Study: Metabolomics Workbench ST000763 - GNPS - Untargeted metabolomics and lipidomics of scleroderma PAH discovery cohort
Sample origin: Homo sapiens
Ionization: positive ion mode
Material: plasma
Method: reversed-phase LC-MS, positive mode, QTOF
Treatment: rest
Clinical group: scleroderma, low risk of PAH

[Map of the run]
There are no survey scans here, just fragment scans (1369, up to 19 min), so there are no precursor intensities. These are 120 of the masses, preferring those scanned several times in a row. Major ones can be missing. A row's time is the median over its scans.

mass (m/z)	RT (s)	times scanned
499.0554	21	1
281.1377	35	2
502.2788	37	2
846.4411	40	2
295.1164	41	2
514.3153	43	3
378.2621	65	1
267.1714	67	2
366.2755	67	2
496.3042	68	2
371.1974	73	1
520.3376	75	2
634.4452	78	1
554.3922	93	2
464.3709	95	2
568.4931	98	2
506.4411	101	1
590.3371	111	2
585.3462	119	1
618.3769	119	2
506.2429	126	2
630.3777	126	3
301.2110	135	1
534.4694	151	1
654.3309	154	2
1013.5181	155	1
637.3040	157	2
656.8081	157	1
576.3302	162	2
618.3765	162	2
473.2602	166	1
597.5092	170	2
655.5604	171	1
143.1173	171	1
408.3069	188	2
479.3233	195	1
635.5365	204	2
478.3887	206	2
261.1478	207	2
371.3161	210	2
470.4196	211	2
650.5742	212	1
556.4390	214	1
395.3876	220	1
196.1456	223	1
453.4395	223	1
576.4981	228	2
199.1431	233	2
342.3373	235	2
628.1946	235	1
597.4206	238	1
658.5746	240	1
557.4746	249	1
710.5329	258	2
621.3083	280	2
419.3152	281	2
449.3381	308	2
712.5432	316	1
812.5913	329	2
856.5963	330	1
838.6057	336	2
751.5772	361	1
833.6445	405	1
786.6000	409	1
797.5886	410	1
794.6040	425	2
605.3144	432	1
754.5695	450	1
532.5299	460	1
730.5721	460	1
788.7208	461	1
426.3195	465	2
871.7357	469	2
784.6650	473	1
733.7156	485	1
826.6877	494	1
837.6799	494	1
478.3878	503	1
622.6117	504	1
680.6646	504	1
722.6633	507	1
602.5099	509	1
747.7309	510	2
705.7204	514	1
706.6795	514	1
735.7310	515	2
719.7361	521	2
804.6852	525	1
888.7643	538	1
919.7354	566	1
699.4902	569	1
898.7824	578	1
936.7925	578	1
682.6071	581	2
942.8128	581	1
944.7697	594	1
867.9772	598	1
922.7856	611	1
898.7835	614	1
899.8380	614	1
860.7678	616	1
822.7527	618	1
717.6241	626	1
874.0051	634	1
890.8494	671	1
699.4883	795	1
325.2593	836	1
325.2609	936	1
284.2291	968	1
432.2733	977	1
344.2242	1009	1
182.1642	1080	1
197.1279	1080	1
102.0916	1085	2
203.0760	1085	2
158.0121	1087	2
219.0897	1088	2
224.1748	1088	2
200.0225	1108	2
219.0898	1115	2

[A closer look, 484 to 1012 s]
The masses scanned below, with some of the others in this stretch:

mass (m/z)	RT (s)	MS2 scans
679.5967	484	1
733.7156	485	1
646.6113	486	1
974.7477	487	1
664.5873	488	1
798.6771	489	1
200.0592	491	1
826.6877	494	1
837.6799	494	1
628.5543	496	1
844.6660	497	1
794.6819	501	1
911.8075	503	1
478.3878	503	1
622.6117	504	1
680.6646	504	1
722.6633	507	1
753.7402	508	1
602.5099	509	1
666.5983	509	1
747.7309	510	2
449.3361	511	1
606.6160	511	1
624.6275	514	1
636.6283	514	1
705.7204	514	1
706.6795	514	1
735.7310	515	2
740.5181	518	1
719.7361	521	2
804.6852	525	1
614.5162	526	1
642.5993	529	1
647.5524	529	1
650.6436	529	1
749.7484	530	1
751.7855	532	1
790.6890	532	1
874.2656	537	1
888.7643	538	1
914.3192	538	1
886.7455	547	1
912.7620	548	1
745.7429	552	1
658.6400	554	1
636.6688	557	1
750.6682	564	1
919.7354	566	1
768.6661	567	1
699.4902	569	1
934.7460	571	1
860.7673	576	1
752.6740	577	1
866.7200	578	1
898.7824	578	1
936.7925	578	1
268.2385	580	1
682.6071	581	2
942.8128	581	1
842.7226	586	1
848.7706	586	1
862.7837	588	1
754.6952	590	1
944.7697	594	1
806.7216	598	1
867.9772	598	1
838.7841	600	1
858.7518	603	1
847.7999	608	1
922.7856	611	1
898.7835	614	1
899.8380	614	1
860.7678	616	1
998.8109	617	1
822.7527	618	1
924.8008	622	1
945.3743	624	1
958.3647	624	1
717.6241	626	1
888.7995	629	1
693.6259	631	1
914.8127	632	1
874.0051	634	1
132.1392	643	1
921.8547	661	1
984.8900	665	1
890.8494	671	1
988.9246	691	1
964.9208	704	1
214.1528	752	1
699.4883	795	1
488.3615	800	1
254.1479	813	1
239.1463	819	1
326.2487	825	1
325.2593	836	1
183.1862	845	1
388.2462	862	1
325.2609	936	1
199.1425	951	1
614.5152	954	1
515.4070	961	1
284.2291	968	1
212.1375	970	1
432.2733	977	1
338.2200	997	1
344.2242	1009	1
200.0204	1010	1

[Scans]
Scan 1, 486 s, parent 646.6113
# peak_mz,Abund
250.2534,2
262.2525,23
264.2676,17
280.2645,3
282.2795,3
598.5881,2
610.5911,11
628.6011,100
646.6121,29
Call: The ion is C42H80NO3+. (p = 0.99). Class: Sphingolipids.
Annotated peaks:
  262.2525: C18H32N+
  264.2676: C18H34N+
  610.5911: C42H76NO+
  628.6011: C42H78NO2+
  646.6121: C42H80NO3+ precursor

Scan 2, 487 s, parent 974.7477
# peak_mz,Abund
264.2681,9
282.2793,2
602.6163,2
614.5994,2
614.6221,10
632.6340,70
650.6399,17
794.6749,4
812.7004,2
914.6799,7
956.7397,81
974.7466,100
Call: Likely formula C54H103NO13 ([M+H]+, ion C54H104NO13+). (p = 1.00). Class: Sphingolipids.
Annotated peaks:
  264.2681: C18H34N+
  614.6221: C42H80NO+
  632.6340: C42H82NO2+
  794.6749: C44H92NO10+
  956.7397: C54H102NO12+
  974.7466: C54H104NO13+ precursor

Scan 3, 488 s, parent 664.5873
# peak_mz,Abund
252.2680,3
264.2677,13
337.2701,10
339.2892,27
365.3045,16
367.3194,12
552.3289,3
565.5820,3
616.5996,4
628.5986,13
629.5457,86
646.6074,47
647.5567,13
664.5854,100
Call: DG 38:3, C41H74O5, [M+NH4]+; diacylglycerol by its class-specific fragments.
Annotated peaks:
  264.2677: C18H34N+
  339.2892: C21H39O3+
  365.3045: C23H41O3+
  367.3194: C23H43O3+
  647.5567: C41H75O5+
  664.5854: C41H78NO5+ precursor

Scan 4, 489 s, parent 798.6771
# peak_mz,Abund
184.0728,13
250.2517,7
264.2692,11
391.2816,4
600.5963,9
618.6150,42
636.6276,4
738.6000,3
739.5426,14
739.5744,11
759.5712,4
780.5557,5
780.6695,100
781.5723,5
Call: Level 4: C47H91NO8 | [M+H]+.
Annotated peaks:
  250.2517: C17H32N+
  264.2692: C18H34N+
  600.5963: C37H78NO4+
  618.6150: C41H80NO2+
  780.6695: C47H90NO7+

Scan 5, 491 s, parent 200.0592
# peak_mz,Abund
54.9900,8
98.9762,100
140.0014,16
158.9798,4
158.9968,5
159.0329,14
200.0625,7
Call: Likely calcium adduct ion: CaC7H14NO3+. (p = 0.58)

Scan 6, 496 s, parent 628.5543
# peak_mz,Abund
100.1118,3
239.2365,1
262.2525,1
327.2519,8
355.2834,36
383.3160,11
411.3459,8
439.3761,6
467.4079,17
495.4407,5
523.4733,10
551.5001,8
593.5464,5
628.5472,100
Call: Likely formula C37H70O6 ([M+NH4]+, ion C37H74NO6+). (p = 0.94). Class: Glycerolipids.
Annotated peaks:
  327.2519: C19H35O4+
  355.2834: C21H39O4+
  383.3160: C23H43O4+
  411.3459: C25H47O4+
  439.3761: C27H51O4+
  467.4079: C29H55O4+
  495.4407: C31H59O4+
  523.4733: C33H63O4+
  551.5001: C35H67O4+
  628.5472: C37H74NO6+ precursor

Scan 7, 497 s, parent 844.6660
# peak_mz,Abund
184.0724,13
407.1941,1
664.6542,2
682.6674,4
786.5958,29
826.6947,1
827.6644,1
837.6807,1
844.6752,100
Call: A weak lead: PC 40:2, C48H92NO8P, [M+H]+. The selected precursor is its M+2 isotope peak. (p = 0.54)

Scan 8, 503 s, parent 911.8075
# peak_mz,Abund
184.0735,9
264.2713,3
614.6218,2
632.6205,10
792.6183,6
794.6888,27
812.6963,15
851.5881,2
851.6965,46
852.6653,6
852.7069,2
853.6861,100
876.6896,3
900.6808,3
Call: Ion formula probably C54H107N2O8+.

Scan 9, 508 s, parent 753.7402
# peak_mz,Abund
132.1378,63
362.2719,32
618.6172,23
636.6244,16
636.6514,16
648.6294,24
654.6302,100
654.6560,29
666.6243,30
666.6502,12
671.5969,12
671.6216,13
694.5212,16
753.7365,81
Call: By mass alone: 132.1378 C7H18NO+.

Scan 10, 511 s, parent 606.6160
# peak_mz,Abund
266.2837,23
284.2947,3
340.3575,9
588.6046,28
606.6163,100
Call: The ion is C40H80NO2+. (p = 1.00).
Ranked candidates for C40H79NO2 [M+H]+:
  N-[(E,2S,3R)-3-hydroxyoctadec-4-en-2-yl]docosanamide, CCCCCCCCCCCCCC=CC(O)C(C)NC(=O)CCCCCCCCCCCCCCCCCCCCC, p=43%
  CCCCCCCCCCCCCC=CC(O)CCNC(=O)CCCCCCCCCCCCCCCCCCCCC (in silico), p=3%
  CCCCCCCCCCCCCC=CCC(CO)NC(=O)CCCCCCCCCCCCCCCCCCCCC (in silico), p=3%
  not listed, p=51%
Annotated peaks:
  266.2837: C18H36N+
  284.2947: C18H38NO+
  340.3575: C22H46NO+
  588.6046: C40H78NO+
  606.6163: C40H80NO2+ precursor

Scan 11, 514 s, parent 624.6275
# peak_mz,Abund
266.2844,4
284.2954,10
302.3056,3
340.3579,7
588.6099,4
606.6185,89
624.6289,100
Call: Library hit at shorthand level: Cer 40:0;O2 | C40H81NO3 | [M+H]+. Only the total of carbons and double bonds is known. Belongs to ceramide.
Annotated peaks:
  266.2844: C18H36N+
  284.2954: C18H38NO+
  302.3056: C18H40NO2+
  340.3579: C22H46NO+
  588.6099: C40H78NO+
  606.6185: C40H80NO2+
  624.6289: C40H82NO3+ precursor

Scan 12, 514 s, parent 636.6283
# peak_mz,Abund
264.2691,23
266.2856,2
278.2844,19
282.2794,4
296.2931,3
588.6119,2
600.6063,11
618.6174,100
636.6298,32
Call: Likely formula C41H81NO3 ([M+H]+, ion C41H82NO3+). (p = 0.99). Class: Sphingolipids.
Annotated peaks:
  264.2691: C18H34N+
  278.2844: C19H36N+
  600.6063: C41H78NO+
  618.6174: C41H80NO2+
  636.6298: C41H82NO3+ precursor

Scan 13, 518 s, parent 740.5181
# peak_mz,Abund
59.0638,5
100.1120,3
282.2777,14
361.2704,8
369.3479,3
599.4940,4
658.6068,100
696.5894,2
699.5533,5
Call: Ion formula probably C41H75NO8P+.

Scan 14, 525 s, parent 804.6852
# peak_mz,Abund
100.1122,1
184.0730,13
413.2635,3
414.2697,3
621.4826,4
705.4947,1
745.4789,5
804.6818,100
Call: Lipid: PC O-38:0 (C46H94NO7P, [M+H]+). Sum composition; the individual chains are not resolved.
Annotated peaks:
  100.1122: C6H14N+
  184.0730: C5H15NO4P+
  621.4826: C34H70O7P+
  804.6818: C46H95NO7P+ precursor

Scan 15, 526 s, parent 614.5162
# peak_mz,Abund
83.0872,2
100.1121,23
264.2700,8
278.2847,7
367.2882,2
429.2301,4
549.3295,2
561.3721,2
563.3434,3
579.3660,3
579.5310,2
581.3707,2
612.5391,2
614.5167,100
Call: By mass alone: 100.1121 C6H14N+. Candidate ion formulas, none certain: C39H68NO4+ 0.10.

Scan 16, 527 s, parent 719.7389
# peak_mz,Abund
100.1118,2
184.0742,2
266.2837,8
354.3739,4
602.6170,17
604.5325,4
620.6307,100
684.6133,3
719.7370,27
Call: Candidate ion formulas, none certain: C47H95N2O2+ 0.41.

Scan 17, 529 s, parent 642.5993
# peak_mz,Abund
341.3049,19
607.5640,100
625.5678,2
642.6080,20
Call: Ion formula probably C39H80NO5+.
Annotated peaks:
  341.3049: C21H41O3+
  607.5640: C39H75O4+
  642.6080: C39H80NO5+ precursor

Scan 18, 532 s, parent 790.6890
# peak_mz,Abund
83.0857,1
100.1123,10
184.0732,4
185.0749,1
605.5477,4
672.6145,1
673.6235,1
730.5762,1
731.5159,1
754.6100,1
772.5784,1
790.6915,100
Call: By mass alone: 100.1123 C6H14N+, 83.0857 C6H11+.

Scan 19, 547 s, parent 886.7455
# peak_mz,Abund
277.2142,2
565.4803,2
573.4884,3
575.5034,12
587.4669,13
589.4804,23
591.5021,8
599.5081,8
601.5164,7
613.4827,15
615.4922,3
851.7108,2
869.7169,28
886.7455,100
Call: The ion is C55H100NO7+. (p = 0.98).
Annotated peaks:
  565.4803: C35H65O5+
  573.4884: C37H65O4+
  575.5034: C37H67O4+
  587.4669: C37H63O5+
  589.4804: C37H65O5+
  591.5021: C37H67O5+
  599.5081: C39H67O4+
  601.5164: C39H69O4+
  613.4827: C39H65O5+
  851.7108: C55H95O6+
  886.7455: C55H100NO7+ precursor

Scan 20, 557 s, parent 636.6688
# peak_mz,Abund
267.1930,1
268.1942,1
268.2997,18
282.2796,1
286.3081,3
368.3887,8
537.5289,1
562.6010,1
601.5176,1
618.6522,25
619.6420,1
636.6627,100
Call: [M+H]+ of C42H85NO2; a weak lead is N-[(2S,3R)-3-hydroxyoctadecan-2-yl]tetracosanamide, CCCCCCCCCCCCCCCCCCCCCCCC(=O)NC(C)C(O)CCCCCCCCCCCCCCC or something close to it. (p = 0.53).
Annotated peaks:
  268.2997: C18H38N+
  368.3887: C24H50NO+
  618.6522: C42H84NO+
  619.6420: C42H83O2+
  636.6627: C42H86NO2+ precursor

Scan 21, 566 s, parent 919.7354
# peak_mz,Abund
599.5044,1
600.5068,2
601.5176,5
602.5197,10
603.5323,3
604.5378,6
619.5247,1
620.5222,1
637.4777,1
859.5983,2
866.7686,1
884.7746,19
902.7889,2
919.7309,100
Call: The ion is C57H100NaO7+. This ion alone may not settle the call.

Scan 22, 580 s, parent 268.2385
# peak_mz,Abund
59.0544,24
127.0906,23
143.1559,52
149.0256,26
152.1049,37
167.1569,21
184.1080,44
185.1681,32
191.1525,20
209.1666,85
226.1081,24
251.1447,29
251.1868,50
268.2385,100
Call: Mass differences fit C3H9N to 209.1666.

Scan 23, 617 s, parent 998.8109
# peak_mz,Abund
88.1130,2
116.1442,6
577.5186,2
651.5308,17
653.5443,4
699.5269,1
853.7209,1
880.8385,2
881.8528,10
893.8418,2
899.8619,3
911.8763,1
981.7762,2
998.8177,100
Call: Ion formula probably C65H108NO6+. This scan alone may not settle the call. (p = 0.76).
Annotated peaks:
  577.5186: C37H69O4+
  651.5308: C43H71O4+
  853.7209: C62H93O+
  880.8385: C63H108O+•
  893.8418: C63H107NO+•
  998.8177: C65H108NO6+ precursor

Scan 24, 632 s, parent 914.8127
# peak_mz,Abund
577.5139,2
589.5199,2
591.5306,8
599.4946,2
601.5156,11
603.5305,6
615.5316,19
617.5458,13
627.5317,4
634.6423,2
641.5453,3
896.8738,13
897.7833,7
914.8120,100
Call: The ion is C58H108NO6+.

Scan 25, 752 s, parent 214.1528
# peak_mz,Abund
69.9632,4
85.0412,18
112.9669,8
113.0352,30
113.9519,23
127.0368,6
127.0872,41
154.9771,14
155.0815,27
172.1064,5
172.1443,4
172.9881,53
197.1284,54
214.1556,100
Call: Likely formula C10H19N3O2 ([M+H]+, ion C10H20N3O2+). (p = 0.83).
Annotated peaks:
  113.0352: C4H5N2O2+
  127.0872: C6H11N2O+
  155.0815: C7H11N2O2+
  172.1443: C8H18N3O+
  197.1284: C10H17N2O2+
  214.1556: C10H20N3O2+ precursor

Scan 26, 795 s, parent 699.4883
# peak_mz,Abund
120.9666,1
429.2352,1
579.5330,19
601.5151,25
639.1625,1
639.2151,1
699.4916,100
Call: Likely formula C37H73O8P ([M+Na]+, ion C37H73NaO8P+). This scan alone may not settle the call. (p = 0.72).
Annotated peaks:
  579.5330: C35H72NaO4+
  601.5151: C37H70NaO4+
  699.4916: C37H73NaO8P+ precursor

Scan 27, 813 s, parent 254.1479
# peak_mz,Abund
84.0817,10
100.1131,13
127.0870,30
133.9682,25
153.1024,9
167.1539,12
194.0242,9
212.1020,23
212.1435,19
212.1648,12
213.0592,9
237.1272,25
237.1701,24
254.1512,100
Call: Mass differences fit C3H6 to 212.1020. By mass alone: 167.1539 C10H19N2+, 100.1131 C6H14N+, 84.0817 C5H10N+. Possible markers: 84.0817 (lysine or pipecolate immonium).

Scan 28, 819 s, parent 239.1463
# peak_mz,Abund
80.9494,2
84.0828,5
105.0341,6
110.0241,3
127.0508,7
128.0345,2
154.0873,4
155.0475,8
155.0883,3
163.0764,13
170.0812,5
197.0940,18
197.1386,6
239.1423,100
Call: No confident match or formula.

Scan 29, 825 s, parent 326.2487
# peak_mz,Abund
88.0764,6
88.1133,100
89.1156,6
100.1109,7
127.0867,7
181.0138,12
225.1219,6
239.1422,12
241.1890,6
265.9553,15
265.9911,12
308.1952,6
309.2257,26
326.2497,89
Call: By mass alone: 88.1133 C5H14N+, 88.0764 C4H10NO+. Candidate ion formulas, none certain: C22H32NO+ 0.31.

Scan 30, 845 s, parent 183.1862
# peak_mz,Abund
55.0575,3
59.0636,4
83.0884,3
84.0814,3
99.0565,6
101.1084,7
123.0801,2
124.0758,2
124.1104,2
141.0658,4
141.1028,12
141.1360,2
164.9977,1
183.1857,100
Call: Likely formula C11H22N2 ([M+H]+, ion C11H23N2+).

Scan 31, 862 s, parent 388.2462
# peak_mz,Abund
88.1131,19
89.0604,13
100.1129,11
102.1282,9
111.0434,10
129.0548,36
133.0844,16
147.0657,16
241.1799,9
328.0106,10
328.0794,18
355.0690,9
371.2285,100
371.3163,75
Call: By mass alone: 102.1282 C6H16N+, 100.1129 C6H14N+, 89.0604 C4H9O2+, 88.1131 C5H14N+.

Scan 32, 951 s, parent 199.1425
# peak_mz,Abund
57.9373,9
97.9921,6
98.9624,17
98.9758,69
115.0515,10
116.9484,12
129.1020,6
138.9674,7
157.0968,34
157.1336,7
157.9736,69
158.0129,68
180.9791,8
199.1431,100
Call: Mass differences fit C2H2O to 157.1336, C3H6 to 157.0968.

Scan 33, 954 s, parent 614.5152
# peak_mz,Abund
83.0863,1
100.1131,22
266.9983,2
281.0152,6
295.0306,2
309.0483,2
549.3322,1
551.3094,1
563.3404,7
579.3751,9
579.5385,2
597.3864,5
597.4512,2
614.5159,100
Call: By mass alone: 100.1131 C6H14N+, 83.0863 C6H11+.

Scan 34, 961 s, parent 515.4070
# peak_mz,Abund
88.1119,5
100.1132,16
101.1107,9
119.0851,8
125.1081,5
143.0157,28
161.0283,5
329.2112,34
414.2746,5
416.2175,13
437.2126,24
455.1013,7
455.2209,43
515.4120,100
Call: By mass alone: 125.1081 C7H13N2+, 119.0851 C9H11+, 100.1132 C6H14N+, 88.1119 C5H14N+.

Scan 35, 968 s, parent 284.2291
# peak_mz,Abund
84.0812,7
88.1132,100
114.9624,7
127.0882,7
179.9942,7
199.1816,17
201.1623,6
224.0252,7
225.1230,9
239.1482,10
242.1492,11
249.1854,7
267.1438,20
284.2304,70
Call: By mass alone: 84.0812 C5H10N+.

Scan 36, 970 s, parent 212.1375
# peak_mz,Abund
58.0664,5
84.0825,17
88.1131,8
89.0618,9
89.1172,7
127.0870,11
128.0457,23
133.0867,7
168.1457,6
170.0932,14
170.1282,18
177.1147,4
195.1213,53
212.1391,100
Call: Mass differences fit C2H2O to 170.1282. By mass alone: 133.0867 C6H13O3+, 88.1131 C5H14N+.

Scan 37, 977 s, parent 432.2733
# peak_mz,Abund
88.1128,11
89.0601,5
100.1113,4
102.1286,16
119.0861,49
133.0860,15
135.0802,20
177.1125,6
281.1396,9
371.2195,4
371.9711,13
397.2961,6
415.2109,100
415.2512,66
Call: By mass alone: 119.0861 C9H11+, 102.1286 C6H16N+, 89.0601 C4H9O2+, 88.1128 C5H14N+.

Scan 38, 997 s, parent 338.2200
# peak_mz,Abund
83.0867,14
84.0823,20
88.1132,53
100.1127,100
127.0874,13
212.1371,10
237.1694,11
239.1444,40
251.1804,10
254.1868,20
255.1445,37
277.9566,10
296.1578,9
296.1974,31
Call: Likely formula C21H27N3O ([M+H]+, ion C21H28N3O+). This scan alone may not settle the call. (p = 0.81).
Ranked candidates for C21H27N3O [M+H]+:
  Metodesnitazene, CCN(CC)CCn1c(Cc2ccc(OC)cc2)nc2ccccc21, p=38%
  not listed, p=62%
Annotated peaks:
  83.0867: C6H11+
  88.1132: C5H14N+
  100.1127: C6H14N+
  127.0874: C6H11N2O+
  239.1444: C17H19O+
  251.1804: C19H23+

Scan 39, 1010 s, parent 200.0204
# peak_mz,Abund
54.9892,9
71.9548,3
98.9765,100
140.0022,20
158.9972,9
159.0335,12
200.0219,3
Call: Likely calcium adduct ion: CaC6H10NO4+. (p = 0.80)

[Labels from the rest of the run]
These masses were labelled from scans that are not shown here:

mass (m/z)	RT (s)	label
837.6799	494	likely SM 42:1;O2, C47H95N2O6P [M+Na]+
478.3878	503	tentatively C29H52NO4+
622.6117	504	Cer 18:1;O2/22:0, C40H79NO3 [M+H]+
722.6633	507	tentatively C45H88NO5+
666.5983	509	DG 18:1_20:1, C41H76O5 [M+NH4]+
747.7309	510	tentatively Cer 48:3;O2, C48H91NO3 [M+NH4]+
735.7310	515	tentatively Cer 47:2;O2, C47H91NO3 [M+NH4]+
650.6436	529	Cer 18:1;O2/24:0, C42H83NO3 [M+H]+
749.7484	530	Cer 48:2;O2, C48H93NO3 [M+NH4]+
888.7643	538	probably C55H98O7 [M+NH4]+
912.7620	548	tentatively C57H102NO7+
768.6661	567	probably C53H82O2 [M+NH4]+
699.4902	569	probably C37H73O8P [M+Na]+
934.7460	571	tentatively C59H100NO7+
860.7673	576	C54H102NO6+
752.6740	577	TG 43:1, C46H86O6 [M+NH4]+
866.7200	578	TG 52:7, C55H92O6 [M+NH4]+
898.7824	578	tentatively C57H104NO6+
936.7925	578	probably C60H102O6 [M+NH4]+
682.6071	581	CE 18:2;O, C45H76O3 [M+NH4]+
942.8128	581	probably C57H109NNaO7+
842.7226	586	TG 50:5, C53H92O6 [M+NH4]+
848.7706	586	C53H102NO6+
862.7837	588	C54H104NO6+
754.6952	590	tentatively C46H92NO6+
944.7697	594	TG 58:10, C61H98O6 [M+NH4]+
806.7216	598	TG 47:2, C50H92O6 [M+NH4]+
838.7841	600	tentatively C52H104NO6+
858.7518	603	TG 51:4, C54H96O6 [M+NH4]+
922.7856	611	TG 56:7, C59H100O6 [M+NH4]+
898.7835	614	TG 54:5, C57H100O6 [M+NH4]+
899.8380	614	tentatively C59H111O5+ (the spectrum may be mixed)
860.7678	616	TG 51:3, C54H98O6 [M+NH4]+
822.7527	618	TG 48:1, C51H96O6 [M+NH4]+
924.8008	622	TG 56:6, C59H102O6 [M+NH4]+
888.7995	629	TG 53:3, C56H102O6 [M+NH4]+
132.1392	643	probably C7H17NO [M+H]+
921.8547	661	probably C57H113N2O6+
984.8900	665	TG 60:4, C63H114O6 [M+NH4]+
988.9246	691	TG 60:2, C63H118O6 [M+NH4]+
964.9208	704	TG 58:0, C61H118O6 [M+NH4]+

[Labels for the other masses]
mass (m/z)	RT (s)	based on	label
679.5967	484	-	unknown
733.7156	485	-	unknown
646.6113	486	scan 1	C42H80NO3+
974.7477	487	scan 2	probably C54H103NO13 [M+H]+
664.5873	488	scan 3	DG 38:3, C41H74O5 [M+NH4]+
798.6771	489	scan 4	probably C47H91NO8 [M+H]+
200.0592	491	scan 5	probably a calcium adduct ion
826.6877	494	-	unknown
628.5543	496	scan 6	probably C37H70O6 [M+NH4]+
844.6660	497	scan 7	perhaps an isotope peak of C48H93NO8P+
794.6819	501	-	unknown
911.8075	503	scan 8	tentatively C54H107N2O8+
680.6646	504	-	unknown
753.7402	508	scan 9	unknown
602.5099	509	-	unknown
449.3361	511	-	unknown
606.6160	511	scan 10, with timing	probably [M+H-H2O]+ of the molecule that gives 624.6275 (putatively Cer 40:0;O2)
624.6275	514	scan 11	putatively Cer 40:0;O2, C40H81NO3 [M+H]+
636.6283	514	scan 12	probably C41H81NO3 [M+H]+
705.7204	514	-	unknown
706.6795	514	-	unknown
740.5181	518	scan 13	tentatively C41H75NO8P+
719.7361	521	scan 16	unknown
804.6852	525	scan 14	PC O-38:0, C46H94NO7P [M+H]+
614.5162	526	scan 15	unknown
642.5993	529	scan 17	tentatively C39H80NO5+
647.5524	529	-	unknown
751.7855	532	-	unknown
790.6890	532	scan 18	unknown
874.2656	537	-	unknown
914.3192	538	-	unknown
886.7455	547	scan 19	C55H100NO7+
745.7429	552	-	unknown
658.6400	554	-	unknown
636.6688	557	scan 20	tentatively N-[(2S,3R)-3-hydroxyoctadecan-2-yl]tetracosanamide or an isomer, C42H85NO2 [M+H]+
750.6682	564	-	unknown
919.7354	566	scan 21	probably C57H100NaO7+
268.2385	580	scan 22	unknown
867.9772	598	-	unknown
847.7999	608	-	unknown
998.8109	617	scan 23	tentatively C65H108NO6+
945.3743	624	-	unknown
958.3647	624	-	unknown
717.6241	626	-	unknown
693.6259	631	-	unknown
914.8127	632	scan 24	probably C58H108NO6+
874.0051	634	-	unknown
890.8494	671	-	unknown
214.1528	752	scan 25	probably C10H19N3O2 [M+H]+
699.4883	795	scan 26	probably C37H73O8P [M+Na]+
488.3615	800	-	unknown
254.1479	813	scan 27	unknown
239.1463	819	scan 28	unknown
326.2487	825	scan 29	unknown
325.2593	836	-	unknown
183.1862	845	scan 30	probably C11H22N2 [M+H]+
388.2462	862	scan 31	unknown
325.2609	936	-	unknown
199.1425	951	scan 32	unknown
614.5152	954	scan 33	unknown
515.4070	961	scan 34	unknown
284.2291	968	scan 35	unknown
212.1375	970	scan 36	unknown
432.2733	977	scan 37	unknown
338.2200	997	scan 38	probably C21H27N3O [M+H]+
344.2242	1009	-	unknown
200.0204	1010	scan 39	probably a calcium adduct ion

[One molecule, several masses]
- At 514 s, 2 masses probably come from one molecule, putatively Cer 40:0;O2 (C40H81NO3): 624.6275 [M+H]+ and 606.6160 [M+H-H2O]+.